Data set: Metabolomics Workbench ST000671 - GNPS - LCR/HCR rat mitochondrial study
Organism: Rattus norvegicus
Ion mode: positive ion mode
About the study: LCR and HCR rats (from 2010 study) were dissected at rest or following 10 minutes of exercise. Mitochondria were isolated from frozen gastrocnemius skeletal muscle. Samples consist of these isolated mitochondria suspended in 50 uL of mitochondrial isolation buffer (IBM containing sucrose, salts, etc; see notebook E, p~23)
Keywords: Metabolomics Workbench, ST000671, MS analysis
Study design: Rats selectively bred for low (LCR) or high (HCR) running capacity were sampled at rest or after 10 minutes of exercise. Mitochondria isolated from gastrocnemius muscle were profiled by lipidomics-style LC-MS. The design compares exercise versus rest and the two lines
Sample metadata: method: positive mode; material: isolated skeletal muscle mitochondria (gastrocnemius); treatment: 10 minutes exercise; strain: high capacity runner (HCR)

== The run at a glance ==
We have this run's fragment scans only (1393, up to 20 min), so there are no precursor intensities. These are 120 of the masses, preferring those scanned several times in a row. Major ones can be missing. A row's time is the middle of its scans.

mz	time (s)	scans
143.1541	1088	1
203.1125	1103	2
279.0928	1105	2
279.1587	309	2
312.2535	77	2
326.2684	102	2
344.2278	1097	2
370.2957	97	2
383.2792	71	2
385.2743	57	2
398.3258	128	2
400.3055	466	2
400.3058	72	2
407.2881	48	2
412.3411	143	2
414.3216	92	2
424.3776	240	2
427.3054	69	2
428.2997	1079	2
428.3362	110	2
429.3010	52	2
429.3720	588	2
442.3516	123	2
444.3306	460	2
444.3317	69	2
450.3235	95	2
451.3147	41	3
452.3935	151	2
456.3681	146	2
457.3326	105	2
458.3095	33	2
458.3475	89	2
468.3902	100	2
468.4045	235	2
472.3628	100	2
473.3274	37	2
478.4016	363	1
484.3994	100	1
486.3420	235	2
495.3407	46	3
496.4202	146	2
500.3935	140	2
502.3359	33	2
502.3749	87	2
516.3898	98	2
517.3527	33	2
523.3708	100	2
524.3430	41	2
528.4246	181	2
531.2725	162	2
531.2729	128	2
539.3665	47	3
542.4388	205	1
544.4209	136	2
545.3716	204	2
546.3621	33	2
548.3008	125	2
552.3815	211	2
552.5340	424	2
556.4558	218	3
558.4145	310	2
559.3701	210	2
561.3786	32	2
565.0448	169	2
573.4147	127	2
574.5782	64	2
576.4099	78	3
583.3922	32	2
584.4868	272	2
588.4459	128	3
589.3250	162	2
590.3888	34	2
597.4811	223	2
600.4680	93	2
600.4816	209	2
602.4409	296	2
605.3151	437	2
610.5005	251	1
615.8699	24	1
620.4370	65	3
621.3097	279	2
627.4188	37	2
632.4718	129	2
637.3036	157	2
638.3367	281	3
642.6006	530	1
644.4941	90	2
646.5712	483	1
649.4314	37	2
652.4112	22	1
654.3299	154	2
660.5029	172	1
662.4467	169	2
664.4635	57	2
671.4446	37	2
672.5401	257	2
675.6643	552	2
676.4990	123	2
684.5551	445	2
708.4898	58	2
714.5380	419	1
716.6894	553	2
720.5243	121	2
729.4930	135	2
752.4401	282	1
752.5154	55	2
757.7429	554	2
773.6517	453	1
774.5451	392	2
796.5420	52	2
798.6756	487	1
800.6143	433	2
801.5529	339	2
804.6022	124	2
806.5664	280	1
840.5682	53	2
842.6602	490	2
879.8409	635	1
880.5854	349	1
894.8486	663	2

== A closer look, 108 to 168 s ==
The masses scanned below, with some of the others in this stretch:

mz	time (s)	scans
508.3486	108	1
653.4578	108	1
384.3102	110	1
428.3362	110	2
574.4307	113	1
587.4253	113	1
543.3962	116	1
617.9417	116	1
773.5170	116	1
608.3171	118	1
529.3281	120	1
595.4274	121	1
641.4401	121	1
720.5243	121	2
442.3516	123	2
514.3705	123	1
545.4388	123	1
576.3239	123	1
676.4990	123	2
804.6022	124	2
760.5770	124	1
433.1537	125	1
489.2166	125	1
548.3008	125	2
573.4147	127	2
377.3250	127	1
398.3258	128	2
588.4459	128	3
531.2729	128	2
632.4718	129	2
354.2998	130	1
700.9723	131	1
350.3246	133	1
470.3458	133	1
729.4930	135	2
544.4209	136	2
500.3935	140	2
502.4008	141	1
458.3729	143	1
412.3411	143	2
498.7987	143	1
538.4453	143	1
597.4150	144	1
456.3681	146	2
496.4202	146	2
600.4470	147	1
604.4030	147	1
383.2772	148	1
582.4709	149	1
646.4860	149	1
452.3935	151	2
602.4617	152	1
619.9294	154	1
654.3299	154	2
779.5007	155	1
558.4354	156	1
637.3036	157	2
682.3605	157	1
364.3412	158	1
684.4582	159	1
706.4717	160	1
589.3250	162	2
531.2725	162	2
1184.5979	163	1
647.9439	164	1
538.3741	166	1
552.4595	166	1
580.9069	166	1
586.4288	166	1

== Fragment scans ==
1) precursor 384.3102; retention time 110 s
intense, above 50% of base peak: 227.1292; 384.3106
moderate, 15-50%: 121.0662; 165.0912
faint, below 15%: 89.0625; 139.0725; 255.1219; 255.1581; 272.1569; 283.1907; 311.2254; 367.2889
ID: Candidate ion formulas, none certain: C22H42NO4+ 0.61. Top candidate: [M+H]+ of C22H41NO4. If C22H42NO4+: peaks explained: 283.1907 C16H27O4+, 255.1581 C14H23O4+, 227.1292 C12H19O4+, 165.0912 C10H13O2+.

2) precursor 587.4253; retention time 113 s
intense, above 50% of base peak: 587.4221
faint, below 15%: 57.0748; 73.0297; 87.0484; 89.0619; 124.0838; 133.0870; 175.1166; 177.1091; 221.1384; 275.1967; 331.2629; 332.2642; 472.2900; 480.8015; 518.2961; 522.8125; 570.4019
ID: Neutral losses: NH3 to 570.4019. Fragments with one fitting formula: 133.0870 C6H13O3+. Possible markers: 133.0870 (polyethylene glycol unit).

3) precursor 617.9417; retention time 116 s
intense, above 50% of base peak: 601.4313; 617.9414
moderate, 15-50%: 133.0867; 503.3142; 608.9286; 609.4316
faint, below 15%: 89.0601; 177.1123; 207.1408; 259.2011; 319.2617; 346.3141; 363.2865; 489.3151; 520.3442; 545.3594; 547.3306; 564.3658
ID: Fragments with one fitting formula: 133.0867 C6H13O3+, 89.0601 C4H9O2+. Possible markers: 133.0867 (polyethylene glycol unit).

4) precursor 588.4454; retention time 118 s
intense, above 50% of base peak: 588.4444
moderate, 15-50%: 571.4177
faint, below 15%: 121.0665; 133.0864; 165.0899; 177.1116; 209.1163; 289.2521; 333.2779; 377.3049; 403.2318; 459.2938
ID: C32H62NO8+; most likely C32H58O8 as [M+NH4]+. No structure assigned. (p = 0.95). Likely class: Benzene and substituted derivatives.
Fragment ions:
209.1163 C12H17O3+
289.2521 C20H33O+
403.2318 C20H35O8+ (loss of C12H27N)
459.2938 C24H43O8+ (loss of C8H19N)
571.4177 C32H59O8+ (loss of NH3)
588.4444 C32H62NO8+ (precursor)

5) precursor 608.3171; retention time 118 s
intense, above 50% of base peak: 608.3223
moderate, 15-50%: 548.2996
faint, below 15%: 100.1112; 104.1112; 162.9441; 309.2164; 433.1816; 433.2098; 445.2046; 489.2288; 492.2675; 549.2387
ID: Neutral losses: C2H4O2 to 548.2996. Fragments with one fitting formula: 100.1112 C6H14N+.

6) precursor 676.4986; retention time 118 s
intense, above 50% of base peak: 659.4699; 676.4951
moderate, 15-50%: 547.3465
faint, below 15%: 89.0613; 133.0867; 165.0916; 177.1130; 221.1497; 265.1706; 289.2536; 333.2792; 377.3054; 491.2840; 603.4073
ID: Fragments with one fitting formula: 133.0867 C6H13O3+. Possible markers: 133.0867 (polyethylene glycol unit).

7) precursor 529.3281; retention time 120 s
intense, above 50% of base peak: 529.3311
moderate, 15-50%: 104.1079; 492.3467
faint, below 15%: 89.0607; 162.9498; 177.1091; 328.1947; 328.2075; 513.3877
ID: Fragments with one fitting formula: 104.1079 C5H14NO+, 89.0607 C4H9O2+. Possible markers: 104.1079 (choline), 89.0607 (polyethylene glycol unit).

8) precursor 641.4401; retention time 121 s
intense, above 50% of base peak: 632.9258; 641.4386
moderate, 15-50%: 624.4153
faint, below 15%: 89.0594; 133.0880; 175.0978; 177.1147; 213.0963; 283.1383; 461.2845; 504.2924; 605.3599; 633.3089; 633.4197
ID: Neutral losses: NH3 to 624.4153. Fragments with one fitting formula: 89.0594 C4H9O2+.

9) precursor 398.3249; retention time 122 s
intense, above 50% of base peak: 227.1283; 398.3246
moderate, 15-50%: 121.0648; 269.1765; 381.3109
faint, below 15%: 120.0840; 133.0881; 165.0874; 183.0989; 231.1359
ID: C23H44NO4+; most likely C23H40O4 as [M+NH4]+. No structure assigned. (p = 0.85).
Fragment ions:
121.0648 C8H9O+
227.1283 C12H19O4+ (loss of C11H25N)
269.1765 C15H25O4+ (loss of C8H19N)
398.3246 C23H44NO4+ (precursor)

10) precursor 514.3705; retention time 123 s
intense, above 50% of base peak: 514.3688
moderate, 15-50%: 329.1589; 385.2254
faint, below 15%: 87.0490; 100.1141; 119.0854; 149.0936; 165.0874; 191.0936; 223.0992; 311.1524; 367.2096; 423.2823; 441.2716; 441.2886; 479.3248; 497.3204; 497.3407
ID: Fragments with one fitting formula: 119.0854 C9H11+.

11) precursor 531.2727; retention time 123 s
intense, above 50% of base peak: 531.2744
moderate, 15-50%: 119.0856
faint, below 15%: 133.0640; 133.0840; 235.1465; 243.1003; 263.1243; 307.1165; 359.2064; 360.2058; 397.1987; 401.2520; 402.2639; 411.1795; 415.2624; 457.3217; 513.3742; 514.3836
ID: Best ion formula, uncertain: C33H39O6+. This ion alone may not settle the call. (p = 0.83).
Fragment ions:
119.0856 C9H11+
133.0640 C9H9O+
307.1165 C16H19O6+
411.1795 C24H27O6+ (loss of C9H12)
415.2624 C29H35O2+ (loss of C4H4O4)
531.2744 C33H39O6+ (precursor)

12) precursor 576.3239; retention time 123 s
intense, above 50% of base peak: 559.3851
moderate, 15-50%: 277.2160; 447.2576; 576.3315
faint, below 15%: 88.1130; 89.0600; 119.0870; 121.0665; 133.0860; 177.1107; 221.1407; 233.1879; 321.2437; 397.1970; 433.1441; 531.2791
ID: Fragments with one fitting formula: 89.0600 C4H9O2+, 88.1130 C5H14N+.

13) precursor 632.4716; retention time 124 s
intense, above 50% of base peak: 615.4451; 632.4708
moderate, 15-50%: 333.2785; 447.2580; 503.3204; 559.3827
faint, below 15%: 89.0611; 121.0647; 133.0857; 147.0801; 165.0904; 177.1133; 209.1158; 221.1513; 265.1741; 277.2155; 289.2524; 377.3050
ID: Best ion formula, uncertain: C34H66NO9+. (p = 0.69).
Fragment ions:
121.0647 C8H9O+
147.0801 C10H11O+
165.0904 C10H13O2+
277.2155 C18H29O2+
289.2524 C20H33O+
333.2785 C22H37O2+
447.2580 C22H39O9+ (loss of C12H27N)
503.3204 C26H47O9+ (loss of C8H19N)
559.3827 C30H55O9+ (loss of C4H11N)
615.4451 C34H63O9+ (loss of NH3)
632.4708 C34H66NO9+ (precursor)
Candidates for C34H62O9 [M+NH4]+, with the chance of each:
CC(C)(C)CC(C)(C)c1ccc(OCCOCCOCCOCCOCCOCCOCCOCCO)c(C(C)(C)C)c1 (in silico): 0.10
CC(C)(C)c1ccc(OCCOCCOCCOCCOCCOCCOCCOCCO)c(C(C)(C)C)c1C(C)(C)C: 0.07
CC(C)(C)c1cc(C(C)(C)C)c(OCCOCCOCCOCCOCCOCCOCCOCCO)c(C(C)(C)C)c1 (in silico): 0.03
something else: 0.80

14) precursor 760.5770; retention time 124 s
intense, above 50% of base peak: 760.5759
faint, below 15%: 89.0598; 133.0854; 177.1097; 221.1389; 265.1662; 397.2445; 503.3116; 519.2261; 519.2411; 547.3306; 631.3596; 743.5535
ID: [M+NH4]+ of C38H78O13; a weak lead is CCCCCCCCCCCCCCOCCOCCOCCOCCOCCOCCOCCOCCOCCOCCOCCOCCO or something close to it. (p = 0.53).
Fragment ions:
89.0598 C4H9O2+
133.0854 C6H13O3+
221.1389 C10H21O5+
265.1662 C12H25O6+
397.2445 C18H37O9+
547.3306 C24H51O13+
743.5535 C38H79O13+ (loss of NH3)
760.5759 C38H82NO13+ (precursor)

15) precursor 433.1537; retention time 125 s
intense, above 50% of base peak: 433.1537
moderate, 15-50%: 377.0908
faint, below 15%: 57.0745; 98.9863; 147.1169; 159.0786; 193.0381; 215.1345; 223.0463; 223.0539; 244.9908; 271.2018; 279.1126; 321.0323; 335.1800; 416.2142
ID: Neutral losses: C4H8 to 377.0908, H3PO4 to 335.1800. Fragments with one fitting formula: 147.1169 C11H15+.

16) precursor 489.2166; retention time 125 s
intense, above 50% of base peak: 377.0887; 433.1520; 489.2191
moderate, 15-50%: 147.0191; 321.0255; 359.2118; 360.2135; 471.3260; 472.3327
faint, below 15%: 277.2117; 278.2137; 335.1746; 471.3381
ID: Best ion formula, uncertain: C23H39O7P2+. This ion alone may not settle the call.

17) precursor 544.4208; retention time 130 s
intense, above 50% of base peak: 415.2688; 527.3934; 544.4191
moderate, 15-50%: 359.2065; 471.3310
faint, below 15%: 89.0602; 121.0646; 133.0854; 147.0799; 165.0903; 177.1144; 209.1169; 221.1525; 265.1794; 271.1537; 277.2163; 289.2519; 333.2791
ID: C30H58NO7+; most likely C30H54O7 as [M+NH4]+. No structure assigned. (p = 0.94).
Fragment ions:
121.0646 C8H9O+
147.0799 C10H11O+
165.0903 C10H13O2+
209.1169 C12H17O3+
221.1525 C14H21O2+
265.1794 C16H25O3+
271.1537 C14H23O5+
277.2163 C18H29O2+
289.2519 C20H33O+
359.2065 C18H31O7+ (loss of C12H27N)
415.2688 C22H39O7+ (loss of C8H19N)
471.3310 C26H47O7+ (loss of C4H11N)
527.3934 C30H55O7+ (loss of NH3)
544.4191 C30H58NO7+ (precursor)
Candidates for C30H54O7 [M+NH4]+, with the chance of each:
CC(C)(C)CC(C)(C)c1ccc(OCCOCCOCCOCCOCCOCCO)c(C(C)(C)C)c1 (in silico): 0.11
something else: 0.89

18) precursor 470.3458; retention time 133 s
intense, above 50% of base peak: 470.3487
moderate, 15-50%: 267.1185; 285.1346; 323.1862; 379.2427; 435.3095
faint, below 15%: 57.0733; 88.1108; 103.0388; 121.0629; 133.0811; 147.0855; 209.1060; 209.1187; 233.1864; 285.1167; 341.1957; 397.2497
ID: Neutral losses: H2O + NH3 to 435.3095. Fragments with one fitting formula: 103.0388 C4H7O3+.

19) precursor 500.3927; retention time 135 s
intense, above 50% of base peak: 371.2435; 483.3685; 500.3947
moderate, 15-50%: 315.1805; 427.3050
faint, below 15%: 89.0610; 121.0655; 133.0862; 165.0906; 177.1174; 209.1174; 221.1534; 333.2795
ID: C28H54NO6+; most likely C28H50O6 as [M+NH4]+. No structure assigned. (p = 1.00).
Fragment ions:
121.0655 C8H9O+
165.0906 C10H13O2+
209.1174 C12H17O3+
221.1534 C14H21O2+
315.1805 C16H27O6+ (loss of C12H27N)
371.2435 C20H35O6+ (loss of C8H19N)
427.3050 C24H43O6+ (loss of C4H11N)
483.3685 C28H51O6+ (loss of NH3)
500.3947 C28H54NO6+ (precursor)

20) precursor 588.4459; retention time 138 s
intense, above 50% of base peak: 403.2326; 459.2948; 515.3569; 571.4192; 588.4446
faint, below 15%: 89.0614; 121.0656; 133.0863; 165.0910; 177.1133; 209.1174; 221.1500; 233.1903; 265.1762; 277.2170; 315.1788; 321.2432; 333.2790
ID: C32H62NO8+; most likely C32H58O8 as [M+NH4]+. No structure assigned. (p = 0.97).
Fragment ions:
121.0656 C8H9O+
165.0910 C10H13O2+
209.1174 C12H17O3+
233.1903 C16H25O+
277.2170 C18H29O2+
315.1788 C16H27O6+
321.2432 C20H33O3+
403.2326 C20H35O8+ (loss of C12H27N)
459.2948 C24H43O8+ (loss of C8H19N)
515.3569 C28H51O8+ (loss of C4H11N)
571.4192 C32H59O8+ (loss of NH3)
588.4446 C32H62NO8+ (precursor)

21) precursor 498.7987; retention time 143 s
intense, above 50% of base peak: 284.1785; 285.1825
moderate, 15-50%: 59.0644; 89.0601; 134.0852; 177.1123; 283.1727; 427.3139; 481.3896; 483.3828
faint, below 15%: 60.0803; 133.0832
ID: Fragments with one fitting formula: 89.0601 C4H9O2+, 60.0803 C3H10N+. Possible markers: 89.0601 (polyethylene glycol unit).

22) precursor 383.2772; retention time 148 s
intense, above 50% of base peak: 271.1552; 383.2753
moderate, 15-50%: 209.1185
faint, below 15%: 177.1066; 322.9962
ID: Candidate ion formulas, none certain: C22H39O5+ 0.26.

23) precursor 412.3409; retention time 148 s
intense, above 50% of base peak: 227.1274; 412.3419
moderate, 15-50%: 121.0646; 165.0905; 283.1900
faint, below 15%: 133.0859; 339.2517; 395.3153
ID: The ion is C24H46NO4+. (p = 1.00).
Fragment ions:
121.0646 C8H9O+
165.0905 C10H13O2+
227.1274 C12H19O4+ (loss of C12H27N)
283.1900 C16H27O4+ (loss of C8H19N)
339.2517 C20H35O4+ (loss of C4H11N)
395.3153 C24H43O4+ (loss of NH3)
412.3419 C24H46NO4+ (precursor)

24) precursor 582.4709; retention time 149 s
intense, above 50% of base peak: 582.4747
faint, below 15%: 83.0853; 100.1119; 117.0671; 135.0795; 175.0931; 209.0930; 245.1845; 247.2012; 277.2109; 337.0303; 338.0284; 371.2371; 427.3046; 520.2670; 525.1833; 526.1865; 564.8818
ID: Fragments with one fitting formula: 100.1119 C6H14N+, 83.0853 C6H11+.

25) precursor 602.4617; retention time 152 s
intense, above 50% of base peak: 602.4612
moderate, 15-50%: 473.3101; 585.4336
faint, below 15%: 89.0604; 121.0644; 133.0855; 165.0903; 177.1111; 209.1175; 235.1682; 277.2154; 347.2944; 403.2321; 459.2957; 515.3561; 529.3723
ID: C33H64NO8+; most likely C33H60O8 as [M+NH4]+. No structure assigned. (p = 0.94). Likely class: Benzene and substituted derivatives.
Fragment ions:
121.0644 C8H9O+
165.0903 C10H13O2+
209.1175 C12H17O3+
235.1682 C15H23O2+
277.2154 C18H29O2+
403.2321 C20H35O8+ (loss of C13H29N)
459.2957 C24H43O8+ (loss of C9H21N)
473.3101 C25H45O8+ (loss of C8H19N)
515.3561 C28H51O8+ (loss of C5H13N)
529.3723 C29H53O8+ (loss of C4H11N)
585.4336 C33H61O8+ (loss of NH3)
602.4612 C33H64NO8+ (precursor)

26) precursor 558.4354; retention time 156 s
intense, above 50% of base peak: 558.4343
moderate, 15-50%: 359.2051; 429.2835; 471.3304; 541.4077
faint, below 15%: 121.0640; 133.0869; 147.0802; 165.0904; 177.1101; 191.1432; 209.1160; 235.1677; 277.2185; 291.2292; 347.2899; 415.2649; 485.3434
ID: C31H60NO7+; most likely C31H56O7 as [M+NH4]+. No structure assigned. (p = 0.97).
Fragment ions:
121.0640 C8H9O+
147.0802 C10H11O+
165.0904 C10H13O2+
191.1432 C13H19O+
277.2185 C18H29O2+
359.2051 C18H31O7+ (loss of C13H29N)
429.2835 C23H41O7+ (loss of C8H19N)
471.3304 C26H47O7+ (loss of C5H13N)
541.4077 C31H57O7+ (loss of NH3)
558.4343 C31H60NO7+ (precursor)

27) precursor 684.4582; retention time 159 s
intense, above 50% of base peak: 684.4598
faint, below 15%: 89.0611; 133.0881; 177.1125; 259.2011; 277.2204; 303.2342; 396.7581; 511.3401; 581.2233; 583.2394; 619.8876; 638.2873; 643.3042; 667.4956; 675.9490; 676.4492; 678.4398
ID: Best ion formula, uncertain: C37H67NO8P+.

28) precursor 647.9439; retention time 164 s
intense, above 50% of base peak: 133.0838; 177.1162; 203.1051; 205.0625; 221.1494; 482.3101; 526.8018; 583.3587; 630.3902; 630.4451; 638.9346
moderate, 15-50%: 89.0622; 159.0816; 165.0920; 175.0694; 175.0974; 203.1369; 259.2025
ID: No annotation.

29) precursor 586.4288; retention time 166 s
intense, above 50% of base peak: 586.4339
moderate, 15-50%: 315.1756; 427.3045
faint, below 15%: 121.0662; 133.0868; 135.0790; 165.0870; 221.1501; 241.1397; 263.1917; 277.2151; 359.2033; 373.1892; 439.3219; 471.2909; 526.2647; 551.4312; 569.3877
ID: Fragments with one fitting formula: 133.0868 C6H13O3+. Possible markers: 133.0868 (polyethylene glycol unit).

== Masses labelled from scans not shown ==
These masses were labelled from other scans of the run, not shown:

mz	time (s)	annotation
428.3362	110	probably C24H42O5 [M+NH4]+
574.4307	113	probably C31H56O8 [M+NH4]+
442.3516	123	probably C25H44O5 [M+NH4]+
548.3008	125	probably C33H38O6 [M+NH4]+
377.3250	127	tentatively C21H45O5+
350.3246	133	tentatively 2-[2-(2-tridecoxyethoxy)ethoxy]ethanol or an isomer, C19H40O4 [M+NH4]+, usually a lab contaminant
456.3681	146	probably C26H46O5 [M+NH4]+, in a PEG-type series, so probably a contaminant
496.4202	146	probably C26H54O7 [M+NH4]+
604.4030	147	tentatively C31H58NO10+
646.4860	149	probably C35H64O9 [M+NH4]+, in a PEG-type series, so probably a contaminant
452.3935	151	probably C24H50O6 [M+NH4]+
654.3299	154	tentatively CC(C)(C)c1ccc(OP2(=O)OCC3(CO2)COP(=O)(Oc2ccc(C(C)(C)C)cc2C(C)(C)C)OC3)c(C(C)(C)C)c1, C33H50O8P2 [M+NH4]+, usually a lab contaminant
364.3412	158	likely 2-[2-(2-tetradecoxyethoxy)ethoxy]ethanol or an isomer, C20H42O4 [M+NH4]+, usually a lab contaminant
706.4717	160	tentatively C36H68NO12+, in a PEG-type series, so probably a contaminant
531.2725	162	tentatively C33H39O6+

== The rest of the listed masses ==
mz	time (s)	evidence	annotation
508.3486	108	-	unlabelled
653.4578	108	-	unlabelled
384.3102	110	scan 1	unlabelled
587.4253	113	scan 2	unlabelled
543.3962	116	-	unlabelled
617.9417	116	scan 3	unlabelled
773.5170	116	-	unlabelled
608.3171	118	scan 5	unlabelled
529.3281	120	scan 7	unlabelled
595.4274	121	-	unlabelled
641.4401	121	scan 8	unlabelled
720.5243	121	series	probably a PEG-type polymer or detergent, in a series with steps of C2H4O
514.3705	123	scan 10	unlabelled
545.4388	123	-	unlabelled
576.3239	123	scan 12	unlabelled
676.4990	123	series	probably a PEG-type polymer or detergent, in a series with steps of C2H4O
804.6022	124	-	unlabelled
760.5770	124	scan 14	tentatively CCCCCCCCCCCCCCOCCOCCOCCOCCOCCOCCOCCOCCOCCOCCOCCOCCO or an isomer, C38H78O13 [M+NH4]+, usually a lab contaminant
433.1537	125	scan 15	unlabelled
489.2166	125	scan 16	tentatively C23H39O7P2+
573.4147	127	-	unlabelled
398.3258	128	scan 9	probably C23H40O4 [M+NH4]+
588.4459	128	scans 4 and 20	probably C32H58O8 [M+NH4]+, in a PEG-type series, so probably a contaminant
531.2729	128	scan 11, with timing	probably [M+H]+ of the molecule that gives 548.3008 (C33H38O6)
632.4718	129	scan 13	tentatively C34H66NO9+, in a PEG-type series, so probably a contaminant
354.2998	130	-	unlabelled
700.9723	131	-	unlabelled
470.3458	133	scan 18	unlabelled
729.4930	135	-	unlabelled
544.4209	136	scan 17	probably C30H54O7 [M+NH4]+, in a PEG-type series, so probably a contaminant
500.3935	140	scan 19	probably C28H50O6 [M+NH4]+, in a PEG-type series, so probably a contaminant
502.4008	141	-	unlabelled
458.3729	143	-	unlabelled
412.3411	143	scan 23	C24H46NO4+, in a PEG-type series, so probably a contaminant
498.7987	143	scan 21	unlabelled
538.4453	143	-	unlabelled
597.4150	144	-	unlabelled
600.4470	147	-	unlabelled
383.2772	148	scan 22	unlabelled
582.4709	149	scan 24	unlabelled
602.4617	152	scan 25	probably C33H60O8 [M+NH4]+, in a PEG-type series, so probably a contaminant
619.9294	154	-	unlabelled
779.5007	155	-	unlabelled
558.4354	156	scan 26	probably C31H56O7 [M+NH4]+, in a PEG-type series, so probably a contaminant
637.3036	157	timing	probably [M+H]+ of the molecule that gives 654.3299 (C33H50O8P2), usually a lab contaminant
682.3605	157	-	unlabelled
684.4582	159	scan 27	tentatively C37H67NO8P+, in a PEG-type series, so probably a contaminant
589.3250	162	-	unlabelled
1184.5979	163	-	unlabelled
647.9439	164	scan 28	unlabelled
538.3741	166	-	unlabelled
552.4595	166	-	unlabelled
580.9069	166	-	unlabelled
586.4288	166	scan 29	unlabelled

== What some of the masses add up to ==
- At 125 s, 2 masses probably come from one molecule, C33H38O6: 548.3008 [M+NH4]+ and 531.2729 [M+H]+.
- At 154 s, 2 masses probably come from one molecule, tentatively CC(C)(C)c1ccc(OP2(=O)OCC3(CO2)COP(=O)(Oc2ccc(C(C)(C)C)cc2C(C)(C)C)OC3)c(C(C)(C)C)c1 (C33H50O8P2), usually a lab contaminant: 654.3299 [M+NH4]+ and 637.3036 [M+H]+.